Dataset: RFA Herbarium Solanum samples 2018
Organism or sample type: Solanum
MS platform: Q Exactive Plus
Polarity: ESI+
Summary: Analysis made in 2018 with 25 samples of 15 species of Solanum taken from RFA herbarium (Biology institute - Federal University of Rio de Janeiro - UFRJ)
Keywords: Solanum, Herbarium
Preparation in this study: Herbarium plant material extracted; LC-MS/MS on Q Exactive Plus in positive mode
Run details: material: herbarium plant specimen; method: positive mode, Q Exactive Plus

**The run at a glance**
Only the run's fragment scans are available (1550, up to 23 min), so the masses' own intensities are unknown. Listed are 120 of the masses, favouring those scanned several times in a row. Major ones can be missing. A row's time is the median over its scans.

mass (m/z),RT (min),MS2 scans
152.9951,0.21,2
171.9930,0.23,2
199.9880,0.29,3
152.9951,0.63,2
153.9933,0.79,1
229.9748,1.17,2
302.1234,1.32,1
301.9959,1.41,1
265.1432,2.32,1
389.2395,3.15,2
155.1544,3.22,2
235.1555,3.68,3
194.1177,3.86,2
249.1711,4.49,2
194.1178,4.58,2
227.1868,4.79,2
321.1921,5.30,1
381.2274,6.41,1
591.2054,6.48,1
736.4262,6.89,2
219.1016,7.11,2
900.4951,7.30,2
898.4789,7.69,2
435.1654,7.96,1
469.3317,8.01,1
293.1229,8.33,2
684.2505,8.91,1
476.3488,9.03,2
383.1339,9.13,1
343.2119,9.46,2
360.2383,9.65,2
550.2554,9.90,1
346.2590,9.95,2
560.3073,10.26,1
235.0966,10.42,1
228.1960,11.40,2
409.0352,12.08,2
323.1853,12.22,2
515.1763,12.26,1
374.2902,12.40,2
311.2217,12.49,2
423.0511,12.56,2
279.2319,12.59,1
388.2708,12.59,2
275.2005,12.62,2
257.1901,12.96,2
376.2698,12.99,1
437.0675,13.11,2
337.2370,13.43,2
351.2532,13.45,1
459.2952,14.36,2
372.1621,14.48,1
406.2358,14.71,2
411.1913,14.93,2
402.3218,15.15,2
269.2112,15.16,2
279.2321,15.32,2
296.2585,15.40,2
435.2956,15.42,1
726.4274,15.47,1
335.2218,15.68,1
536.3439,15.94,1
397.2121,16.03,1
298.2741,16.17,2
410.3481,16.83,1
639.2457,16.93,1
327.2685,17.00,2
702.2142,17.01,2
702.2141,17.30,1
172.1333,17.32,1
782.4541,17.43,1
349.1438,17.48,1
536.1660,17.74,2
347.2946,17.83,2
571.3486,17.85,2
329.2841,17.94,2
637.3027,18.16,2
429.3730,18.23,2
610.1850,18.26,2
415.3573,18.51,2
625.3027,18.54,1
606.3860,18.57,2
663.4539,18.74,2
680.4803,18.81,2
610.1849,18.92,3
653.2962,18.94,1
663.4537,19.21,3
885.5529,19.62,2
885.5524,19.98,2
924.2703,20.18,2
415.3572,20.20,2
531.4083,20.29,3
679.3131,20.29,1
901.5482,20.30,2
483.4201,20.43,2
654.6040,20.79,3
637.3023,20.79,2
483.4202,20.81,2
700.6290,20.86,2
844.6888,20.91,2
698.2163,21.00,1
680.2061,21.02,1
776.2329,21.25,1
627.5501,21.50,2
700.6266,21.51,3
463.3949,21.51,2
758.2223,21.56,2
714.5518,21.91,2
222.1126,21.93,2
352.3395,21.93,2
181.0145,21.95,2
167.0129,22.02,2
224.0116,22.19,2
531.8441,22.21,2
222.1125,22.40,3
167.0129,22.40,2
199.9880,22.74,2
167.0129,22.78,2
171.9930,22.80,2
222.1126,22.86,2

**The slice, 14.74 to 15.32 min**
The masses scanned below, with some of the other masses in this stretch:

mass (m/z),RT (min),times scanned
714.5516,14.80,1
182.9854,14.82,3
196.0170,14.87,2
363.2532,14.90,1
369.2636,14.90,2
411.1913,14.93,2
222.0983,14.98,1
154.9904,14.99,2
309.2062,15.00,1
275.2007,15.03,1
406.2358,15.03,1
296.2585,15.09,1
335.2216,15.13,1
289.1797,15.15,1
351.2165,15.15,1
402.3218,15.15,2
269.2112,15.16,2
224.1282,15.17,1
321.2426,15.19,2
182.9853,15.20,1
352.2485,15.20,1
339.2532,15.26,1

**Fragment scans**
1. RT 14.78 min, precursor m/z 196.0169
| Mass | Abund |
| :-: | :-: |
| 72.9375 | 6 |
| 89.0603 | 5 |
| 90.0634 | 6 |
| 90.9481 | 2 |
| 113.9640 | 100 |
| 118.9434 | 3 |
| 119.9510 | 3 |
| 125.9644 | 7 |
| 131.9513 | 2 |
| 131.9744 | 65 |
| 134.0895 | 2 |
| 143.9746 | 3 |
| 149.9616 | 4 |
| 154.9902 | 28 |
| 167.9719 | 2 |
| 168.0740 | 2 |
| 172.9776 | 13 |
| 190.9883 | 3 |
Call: Reads as inorganic or metal-containing ion.

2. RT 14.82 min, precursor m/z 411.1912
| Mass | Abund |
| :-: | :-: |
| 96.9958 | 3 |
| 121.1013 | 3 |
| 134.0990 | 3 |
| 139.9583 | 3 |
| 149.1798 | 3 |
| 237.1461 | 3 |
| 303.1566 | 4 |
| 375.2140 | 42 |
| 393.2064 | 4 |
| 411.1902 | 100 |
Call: Best ion formula, uncertain: C20H33ClNaO5+.
Assigned peaks: 411.1902 C20H33ClNaO5+ (precursor); 375.2140 C20H32NaO5+ loss of HCl; 303.1566 C16H24NaO4+; 237.1461 C12H22NaO3+; 121.1013 C9H13+

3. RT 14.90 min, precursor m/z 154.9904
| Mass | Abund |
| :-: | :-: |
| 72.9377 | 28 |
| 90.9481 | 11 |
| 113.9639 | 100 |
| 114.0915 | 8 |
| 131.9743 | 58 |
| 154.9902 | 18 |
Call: Reads as inorganic or metal-containing ion.

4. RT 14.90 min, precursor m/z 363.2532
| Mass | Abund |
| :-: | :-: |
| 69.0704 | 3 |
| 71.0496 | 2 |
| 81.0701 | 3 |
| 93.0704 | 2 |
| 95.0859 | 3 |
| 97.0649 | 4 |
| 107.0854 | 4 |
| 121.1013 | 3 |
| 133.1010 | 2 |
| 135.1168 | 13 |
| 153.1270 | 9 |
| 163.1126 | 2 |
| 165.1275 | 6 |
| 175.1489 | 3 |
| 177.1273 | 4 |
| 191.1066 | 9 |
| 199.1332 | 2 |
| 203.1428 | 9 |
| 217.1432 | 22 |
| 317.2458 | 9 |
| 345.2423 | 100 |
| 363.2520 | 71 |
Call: The ion is C22H35O4+. Likely class: Organooxygen compounds.
Assigned peaks: 363.2520 C22H35O4+ (precursor); 345.2423 C22H33O3+ loss of H2O; 217.1432 C11H21O4+; 203.1428 C14H19O+; 191.1066 C12H15O2+; 177.1273 C12H17O+; 165.1275 C11H17O+; 153.1270 C10H17O+; 135.1168 C10H15+

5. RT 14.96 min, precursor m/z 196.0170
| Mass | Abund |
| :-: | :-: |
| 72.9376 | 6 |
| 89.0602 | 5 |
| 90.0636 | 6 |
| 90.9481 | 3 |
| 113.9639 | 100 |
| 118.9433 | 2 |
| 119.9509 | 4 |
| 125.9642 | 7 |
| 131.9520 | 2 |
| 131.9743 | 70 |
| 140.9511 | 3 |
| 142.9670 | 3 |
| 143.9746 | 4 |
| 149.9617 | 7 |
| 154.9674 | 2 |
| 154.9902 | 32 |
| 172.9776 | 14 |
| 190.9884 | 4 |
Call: Reads as inorganic or metal-containing ion.

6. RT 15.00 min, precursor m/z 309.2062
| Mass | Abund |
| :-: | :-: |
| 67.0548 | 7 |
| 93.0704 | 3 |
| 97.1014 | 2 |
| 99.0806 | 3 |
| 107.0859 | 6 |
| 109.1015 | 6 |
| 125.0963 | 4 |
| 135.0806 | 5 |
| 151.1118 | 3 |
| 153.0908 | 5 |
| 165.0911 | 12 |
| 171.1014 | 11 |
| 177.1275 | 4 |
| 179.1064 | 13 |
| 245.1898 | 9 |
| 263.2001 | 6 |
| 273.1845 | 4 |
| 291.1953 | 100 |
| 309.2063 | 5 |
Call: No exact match. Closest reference: FA 18:3;O2 ([M+H]+ 311.2217), shifted by -2.0157 (-H2). (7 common, 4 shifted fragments) Ion C18H29O4+, neutral C18H28O4. Treat the relationship as a lead only.
Assigned peaks: 309.2063 C18H29O4+ (precursor); 291.1953 C18H27O3+ loss of H2O; 273.1845 C18H25O2+ loss of 2 H2O; 263.2001 C17H27O2+ loss of CH2O2; 245.1898 C17H25O+ loss of CH2O2 + H2O; 177.1275 C12H17O+; 151.1118 C10H15O+; 135.0806 C9H11O+; 125.0963 C8H13O+; 109.1015 C8H13+; 107.0859 C8H11+; 99.0806 C6H11O+; 97.1014 C7H13+; 93.0704 C7H9+

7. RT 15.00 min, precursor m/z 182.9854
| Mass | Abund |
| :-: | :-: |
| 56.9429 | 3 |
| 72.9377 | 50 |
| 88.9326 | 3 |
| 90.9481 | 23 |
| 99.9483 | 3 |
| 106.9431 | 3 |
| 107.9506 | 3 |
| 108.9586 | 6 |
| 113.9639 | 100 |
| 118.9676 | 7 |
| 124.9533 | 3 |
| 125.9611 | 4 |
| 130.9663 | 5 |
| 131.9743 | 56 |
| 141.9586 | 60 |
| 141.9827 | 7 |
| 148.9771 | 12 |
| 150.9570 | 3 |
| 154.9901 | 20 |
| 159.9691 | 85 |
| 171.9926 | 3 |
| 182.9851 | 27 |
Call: Reads as inorganic or metal-containing ion.

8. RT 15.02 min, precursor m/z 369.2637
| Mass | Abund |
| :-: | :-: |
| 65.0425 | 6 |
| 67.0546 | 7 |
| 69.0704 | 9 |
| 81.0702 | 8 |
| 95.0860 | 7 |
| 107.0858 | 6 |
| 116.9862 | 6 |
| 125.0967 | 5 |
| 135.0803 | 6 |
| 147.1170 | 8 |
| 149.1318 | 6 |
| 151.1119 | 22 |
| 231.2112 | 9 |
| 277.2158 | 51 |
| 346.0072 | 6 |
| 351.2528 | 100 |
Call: A weak lead: MG 18:3;O, C21H36O5, [M+H]+.
Assigned peaks: 351.2528 C21H35O4+ loss of H2O; 277.2158 C18H29O2+ loss of C3H8O3; 231.2112 C17H27+; 151.1119 C10H15O+; 149.1318 C11H17+; 147.1170 C11H15+; 135.0803 C9H11O+; 125.0967 C8H13O+; 107.0858 C8H11+; 95.0860 C7H11+; 81.0702 C6H9+; 69.0704 C5H9+; 67.0546 C5H7+

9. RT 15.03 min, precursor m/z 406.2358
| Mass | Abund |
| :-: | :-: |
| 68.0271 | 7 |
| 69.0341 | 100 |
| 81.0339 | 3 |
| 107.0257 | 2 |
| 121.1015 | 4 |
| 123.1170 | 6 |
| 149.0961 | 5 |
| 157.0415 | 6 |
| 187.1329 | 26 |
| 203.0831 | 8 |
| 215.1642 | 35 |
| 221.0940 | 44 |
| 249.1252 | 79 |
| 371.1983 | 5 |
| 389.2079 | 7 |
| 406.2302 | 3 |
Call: Low-mass fragments fit 149.0961 C10H13O+, 123.1170 C9H15+.

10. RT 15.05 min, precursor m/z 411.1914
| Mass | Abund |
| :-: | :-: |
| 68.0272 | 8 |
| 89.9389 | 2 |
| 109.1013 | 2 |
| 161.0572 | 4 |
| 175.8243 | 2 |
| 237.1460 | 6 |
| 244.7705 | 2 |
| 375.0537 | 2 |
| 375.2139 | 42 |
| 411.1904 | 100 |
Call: Losses from the precursor: HCl to 375.2139. Low-mass fragments fit 109.1013 C8H13+.

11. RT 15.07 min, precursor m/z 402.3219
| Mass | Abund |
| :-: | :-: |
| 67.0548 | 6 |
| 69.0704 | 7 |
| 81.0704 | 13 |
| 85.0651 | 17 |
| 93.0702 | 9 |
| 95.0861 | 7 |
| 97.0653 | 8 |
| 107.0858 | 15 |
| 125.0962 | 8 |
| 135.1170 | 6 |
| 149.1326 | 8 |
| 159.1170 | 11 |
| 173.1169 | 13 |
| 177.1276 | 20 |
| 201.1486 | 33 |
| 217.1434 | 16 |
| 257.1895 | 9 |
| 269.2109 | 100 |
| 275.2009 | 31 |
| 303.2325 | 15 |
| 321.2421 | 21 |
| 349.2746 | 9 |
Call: C22H44NO5+; most likely C22H40O5 as [M+NH4]+. No structure assigned.
Assigned peaks: 349.2746 C22H37O3+ loss of 2 H2O + NH3; 321.2421 C20H33O3+; 303.2325 C20H31O2+; 269.2109 C16H29O3+; 217.1434 C11H21O4+; 201.1486 C11H21O3+; 177.1276 C12H17O+; 173.1169 C9H17O3+; 159.1170 C12H15+; 149.1326 C11H17+; 135.1170 C10H15+; 125.0962 C8H13O+; 107.0858 C8H11+; 97.0653 C6H9O+; 95.0861 C7H11+; 93.0702 C7H9+; 85.0651 C5H9O+; 81.0704 C6H9+; 69.0704 C5H9+; 67.0548 C5H7+

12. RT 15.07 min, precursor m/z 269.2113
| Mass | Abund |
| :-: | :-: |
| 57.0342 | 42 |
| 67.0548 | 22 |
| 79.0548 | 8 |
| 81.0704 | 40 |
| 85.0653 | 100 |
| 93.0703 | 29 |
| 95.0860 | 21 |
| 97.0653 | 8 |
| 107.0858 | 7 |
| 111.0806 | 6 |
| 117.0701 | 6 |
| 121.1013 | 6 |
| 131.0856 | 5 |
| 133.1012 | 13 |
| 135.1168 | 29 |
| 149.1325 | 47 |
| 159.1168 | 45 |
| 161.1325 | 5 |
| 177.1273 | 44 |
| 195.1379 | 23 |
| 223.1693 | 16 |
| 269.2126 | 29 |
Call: Best ion formula, uncertain: C16H29O3+.
Assigned peaks: 269.2126 C16H29O3+ (precursor); 223.1693 C14H23O2+ loss of C2H6O; 195.1379 C12H19O2+ loss of C4H10O; 149.1325 C11H17+; 135.1168 C10H15+; 133.1012 C10H13+; 131.0856 C10H11+; 121.1013 C9H13+; 117.0701 C9H9+; 111.0806 C7H11O+; 107.0858 C8H11+; 97.0653 C6H9O+; 95.0860 C7H11+; 93.0703 C7H9+; 85.0653 C5H9O+; 81.0704 C6H9+; 79.0548 C6H7+; 67.0548 C5H7+; 57.0342 C3H5O+

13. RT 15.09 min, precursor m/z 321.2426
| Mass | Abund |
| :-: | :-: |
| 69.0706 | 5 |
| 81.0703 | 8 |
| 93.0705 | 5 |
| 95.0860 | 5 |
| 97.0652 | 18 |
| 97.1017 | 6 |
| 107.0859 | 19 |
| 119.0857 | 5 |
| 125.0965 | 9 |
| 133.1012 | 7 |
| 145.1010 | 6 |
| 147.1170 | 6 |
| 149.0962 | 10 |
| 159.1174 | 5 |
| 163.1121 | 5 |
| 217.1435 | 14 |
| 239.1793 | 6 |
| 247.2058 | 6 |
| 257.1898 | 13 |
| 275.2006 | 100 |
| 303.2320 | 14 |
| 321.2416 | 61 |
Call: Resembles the [M+H-2H2O]+ spectrum of FA 18:2;O3 (m/z 293.2111); the precursor differs by +C2H4. 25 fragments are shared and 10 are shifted. Ion formula C20H33O3+. Reads as C2H4 more (chain two carbons longer, or two methyls). The formula is firmer than the structure.
Assigned peaks: 321.2416 C20H33O3+ (precursor); 303.2320 C20H31O2+ loss of H2O; 275.2006 C18H27O2+ loss of C2H6O; 257.1898 C18H25O+; 247.2058 C17H27O+ loss of C3H6O2; 239.1793 C18H23+; 163.1121 C11H15O+; 159.1174 C12H15+; 149.0962 C10H13O+; 147.1170 C11H15+; 145.1010 C11H13+; 133.1012 C10H13+; 125.0965 C8H13O+; 119.0857 C9H11+; 107.0859 C8H11+; 97.1017 C7H13+; 97.0652 C6H9O+; 95.0860 C7H11+; 93.0705 C7H9+; 81.0703 C6H9+; 69.0706 C5H9+

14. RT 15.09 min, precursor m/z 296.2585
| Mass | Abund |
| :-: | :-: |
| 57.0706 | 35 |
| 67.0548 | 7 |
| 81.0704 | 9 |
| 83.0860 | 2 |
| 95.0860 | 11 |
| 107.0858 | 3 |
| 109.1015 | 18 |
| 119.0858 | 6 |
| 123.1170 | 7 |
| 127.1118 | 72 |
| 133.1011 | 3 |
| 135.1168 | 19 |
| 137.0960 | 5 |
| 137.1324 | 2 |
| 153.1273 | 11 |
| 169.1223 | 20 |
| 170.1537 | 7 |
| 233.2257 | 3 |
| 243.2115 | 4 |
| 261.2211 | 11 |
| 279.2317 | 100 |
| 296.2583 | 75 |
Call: The ion is C18H34NO2+.
Assigned peaks: 296.2583 C18H34NO2+ (precursor); 279.2317 C18H31O2+ loss of NH3; 261.2211 C18H29O+ loss of H2O + NH3; 170.1537 C10H20NO+; 169.1223 C10H17O2+; 153.1273 C10H17O+; 137.0960 C9H13O+; 135.1168 C10H15+; 127.1118 C8H15O+; 123.1170 C9H15+; 119.0858 C9H11+; 109.1015 C8H13+; 95.0860 C7H11+; 81.0704 C6H9+; 67.0548 C5H7+; 57.0706 C4H9+

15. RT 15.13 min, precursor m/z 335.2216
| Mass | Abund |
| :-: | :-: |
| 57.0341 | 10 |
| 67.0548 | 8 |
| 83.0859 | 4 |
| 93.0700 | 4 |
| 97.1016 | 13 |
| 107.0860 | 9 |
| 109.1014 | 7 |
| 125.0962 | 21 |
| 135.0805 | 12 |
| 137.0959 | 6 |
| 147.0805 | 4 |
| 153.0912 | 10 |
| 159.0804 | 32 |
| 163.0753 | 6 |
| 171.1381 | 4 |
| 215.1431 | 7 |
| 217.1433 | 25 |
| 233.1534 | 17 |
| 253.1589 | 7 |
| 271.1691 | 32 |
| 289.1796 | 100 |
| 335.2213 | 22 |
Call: The ion is C20H31O4+.
Assigned peaks: 335.2213 C20H31O4+ (precursor); 289.1796 C18H25O3+ loss of C2H6O; 271.1691 C18H23O2+; 253.1589 C18H21O+; 233.1534 C15H21O2+; 217.1433 C11H21O4+; 215.1431 C15H19O+; 163.0753 C10H11O2+; 159.0804 C11H11O+; 153.0912 C9H13O2+; 137.0959 C9H13O+; 135.0805 C9H11O+; 125.0962 C8H13O+; 109.1014 C8H13+; 107.0860 C8H11+; 97.1016 C7H13+; 93.0700 C7H9+; 67.0548 C5H7+; 57.0341 C3H5O+

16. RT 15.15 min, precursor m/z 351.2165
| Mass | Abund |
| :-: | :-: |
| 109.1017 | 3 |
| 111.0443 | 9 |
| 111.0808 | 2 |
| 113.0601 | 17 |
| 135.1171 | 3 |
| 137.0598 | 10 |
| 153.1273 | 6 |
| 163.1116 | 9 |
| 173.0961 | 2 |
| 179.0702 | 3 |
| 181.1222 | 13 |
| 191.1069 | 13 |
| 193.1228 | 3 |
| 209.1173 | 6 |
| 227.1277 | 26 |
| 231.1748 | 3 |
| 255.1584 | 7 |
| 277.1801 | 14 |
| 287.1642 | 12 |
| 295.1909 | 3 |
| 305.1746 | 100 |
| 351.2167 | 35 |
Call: The ion is C20H31O5+.
Assigned peaks: 351.2167 C20H31O5+ (precursor); 305.1746 C18H25O4+ loss of C2H6O; 287.1642 C18H23O3+; 277.1801 C17H25O3+ loss of C3H6O2; 255.1584 C14H23O4+ loss of C6H8O; 227.1277 C12H19O4+; 209.1173 C12H17O3+; 191.1069 C12H15O2+; 181.1222 C11H17O2+; 163.1116 C11H15O+; 153.1273 C10H17O+; 137.0598 C8H9O2+; 113.0601 C6H9O2+; 111.0443 C6H7O2+

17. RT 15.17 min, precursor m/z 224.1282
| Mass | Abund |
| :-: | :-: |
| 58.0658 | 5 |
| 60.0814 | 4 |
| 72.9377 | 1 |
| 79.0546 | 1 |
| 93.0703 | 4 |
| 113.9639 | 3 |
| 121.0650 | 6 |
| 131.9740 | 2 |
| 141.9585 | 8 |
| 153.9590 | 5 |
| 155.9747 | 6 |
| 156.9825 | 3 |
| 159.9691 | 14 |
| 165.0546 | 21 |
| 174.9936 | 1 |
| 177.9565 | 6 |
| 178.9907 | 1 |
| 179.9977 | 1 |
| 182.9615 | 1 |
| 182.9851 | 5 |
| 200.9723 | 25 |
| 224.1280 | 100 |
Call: Best ion formula, uncertain: C12H18NO3+.

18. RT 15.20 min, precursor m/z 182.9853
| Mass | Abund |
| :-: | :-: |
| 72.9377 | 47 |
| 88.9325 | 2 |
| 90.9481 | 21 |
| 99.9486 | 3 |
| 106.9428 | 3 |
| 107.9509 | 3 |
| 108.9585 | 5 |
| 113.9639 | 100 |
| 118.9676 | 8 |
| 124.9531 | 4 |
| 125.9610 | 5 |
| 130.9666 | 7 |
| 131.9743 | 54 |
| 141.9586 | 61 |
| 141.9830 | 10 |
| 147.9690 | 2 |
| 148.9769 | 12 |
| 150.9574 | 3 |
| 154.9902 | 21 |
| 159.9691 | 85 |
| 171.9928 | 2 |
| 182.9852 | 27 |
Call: Reads as inorganic or metal-containing ion.

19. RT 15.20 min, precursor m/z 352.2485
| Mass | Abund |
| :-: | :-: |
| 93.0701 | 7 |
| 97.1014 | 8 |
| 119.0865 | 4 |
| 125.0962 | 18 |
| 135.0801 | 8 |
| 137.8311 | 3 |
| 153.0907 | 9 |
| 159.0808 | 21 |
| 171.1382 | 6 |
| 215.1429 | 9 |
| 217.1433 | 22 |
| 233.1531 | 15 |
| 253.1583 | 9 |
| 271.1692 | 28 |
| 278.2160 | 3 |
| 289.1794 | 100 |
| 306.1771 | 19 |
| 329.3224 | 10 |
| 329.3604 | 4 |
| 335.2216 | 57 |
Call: C20H34NO4+; most likely C20H30O4 as [M+NH4]+. No structure assigned.
Assigned peaks: 335.2216 C20H31O4+ loss of NH3; 289.1794 C18H25O3+; 271.1692 C18H23O2+; 253.1583 C18H21O+; 233.1531 C15H21O2+; 217.1433 C11H21O4+; 171.1382 C10H19O2+; 159.0808 C11H11O+; 153.0907 C9H13O2+; 135.0801 C9H11O+; 125.0962 C8H13O+; 97.1014 C7H13+; 93.0701 C7H9+

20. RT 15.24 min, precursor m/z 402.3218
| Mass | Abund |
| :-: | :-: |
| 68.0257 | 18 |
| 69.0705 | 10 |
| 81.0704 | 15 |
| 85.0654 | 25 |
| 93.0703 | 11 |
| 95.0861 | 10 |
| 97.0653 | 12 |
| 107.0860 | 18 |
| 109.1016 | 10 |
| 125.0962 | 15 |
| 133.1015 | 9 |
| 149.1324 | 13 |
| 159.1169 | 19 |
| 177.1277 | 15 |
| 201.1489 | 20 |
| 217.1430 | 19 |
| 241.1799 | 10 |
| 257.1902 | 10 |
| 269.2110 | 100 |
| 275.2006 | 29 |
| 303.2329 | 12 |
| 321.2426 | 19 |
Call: C22H44NO5+; most likely C22H40O5 as [M+NH4]+. No structure assigned.
Assigned peaks: 321.2426 C20H33O3+; 303.2329 C20H31O2+; 269.2110 C16H29O3+; 241.1799 C14H25O3+; 217.1430 C11H21O4+; 201.1489 C11H21O3+; 177.1277 C12H17O+; 159.1169 C12H15+; 149.1324 C11H17+; 133.1015 C10H13+; 125.0962 C8H13O+; 109.1016 C8H13+; 107.0860 C8H11+; 97.0653 C6H9O+; 95.0861 C7H11+; 93.0703 C7H9+; 85.0654 C5H9O+; 81.0704 C6H9+; 69.0705 C5H9+

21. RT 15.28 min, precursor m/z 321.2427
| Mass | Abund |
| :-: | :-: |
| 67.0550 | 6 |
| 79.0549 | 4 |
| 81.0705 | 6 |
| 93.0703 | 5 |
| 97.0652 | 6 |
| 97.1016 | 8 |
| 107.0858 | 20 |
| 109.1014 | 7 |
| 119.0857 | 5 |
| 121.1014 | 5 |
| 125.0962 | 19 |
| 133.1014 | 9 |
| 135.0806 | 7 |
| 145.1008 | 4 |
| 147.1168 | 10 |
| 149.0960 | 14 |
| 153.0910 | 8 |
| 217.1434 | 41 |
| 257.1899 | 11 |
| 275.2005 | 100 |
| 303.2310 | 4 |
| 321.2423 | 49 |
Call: A weak lead: FA 18:4;O ethyl ester, C20H32O3, [M+H]+.
Assigned peaks: 321.2423 C20H33O3+ (precursor); 275.2005 C18H27O2+ loss of C2H6O; 257.1899 C18H25O+; 153.0910 C9H13O2+; 149.0960 C10H13O+; 147.1168 C11H15+; 145.1008 C11H13+; 135.0806 C9H11O+; 133.1014 C10H13+; 125.0962 C8H13O+; 121.1014 C9H13+; 119.0857 C9H11+; 109.1014 C8H13+; 107.0858 C8H11+; 97.1016 C7H13+; 97.0652 C6H9O+; 93.0703 C7H9+; 81.0705 C6H9+; 79.0549 C6H7+; 67.0550 C5H7+

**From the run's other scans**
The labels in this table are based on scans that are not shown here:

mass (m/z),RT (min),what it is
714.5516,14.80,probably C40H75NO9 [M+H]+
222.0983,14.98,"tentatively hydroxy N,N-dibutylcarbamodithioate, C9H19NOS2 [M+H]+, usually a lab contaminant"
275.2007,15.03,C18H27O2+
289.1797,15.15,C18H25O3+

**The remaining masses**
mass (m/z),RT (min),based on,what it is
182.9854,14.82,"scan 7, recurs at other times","probably an inorganic or metal-containing ion (perhaps background, or a peak's tail)"
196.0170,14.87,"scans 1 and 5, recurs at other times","probably an inorganic or metal-containing ion (perhaps background, or a peak's tail)"
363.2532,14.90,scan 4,C22H35O4+
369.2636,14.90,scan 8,"tentatively MG 18:3;O, C21H36O5 [M+H]+"
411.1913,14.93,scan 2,tentatively C20H33ClNaO5+
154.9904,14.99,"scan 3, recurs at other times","probably an inorganic or metal-containing ion (perhaps background, or a peak's tail)"
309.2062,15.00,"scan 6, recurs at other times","probably C18H28O4 [M+H]+ (perhaps background, or a peak's tail)"
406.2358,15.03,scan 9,unassigned
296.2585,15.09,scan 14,C18H34NO2+
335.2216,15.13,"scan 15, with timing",probably [M+H]+ of the molecule that gives 352.2485 (C20H30O4)
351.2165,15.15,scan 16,C20H31O5+
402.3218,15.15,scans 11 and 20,probably C22H40O5 [M+NH4]+
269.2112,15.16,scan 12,tentatively C16H29O3+
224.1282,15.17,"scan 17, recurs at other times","tentatively C12H18NO3+ (perhaps background, or a peak's tail)"
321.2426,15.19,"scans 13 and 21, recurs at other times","tentatively FA 18:4;O ethyl ester, C20H32O3 [M+H]+ (perhaps background, or a peak's tail)"
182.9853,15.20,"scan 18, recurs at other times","probably an inorganic or metal-containing ion (perhaps background, or a peak's tail)"
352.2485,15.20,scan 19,probably C20H30O4 [M+NH4]+
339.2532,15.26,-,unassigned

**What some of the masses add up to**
- At 15.20 min, 2 masses probably come from one molecule, C20H30O4: 352.2485 [M+NH4]+ and 335.2216 [M+H]+.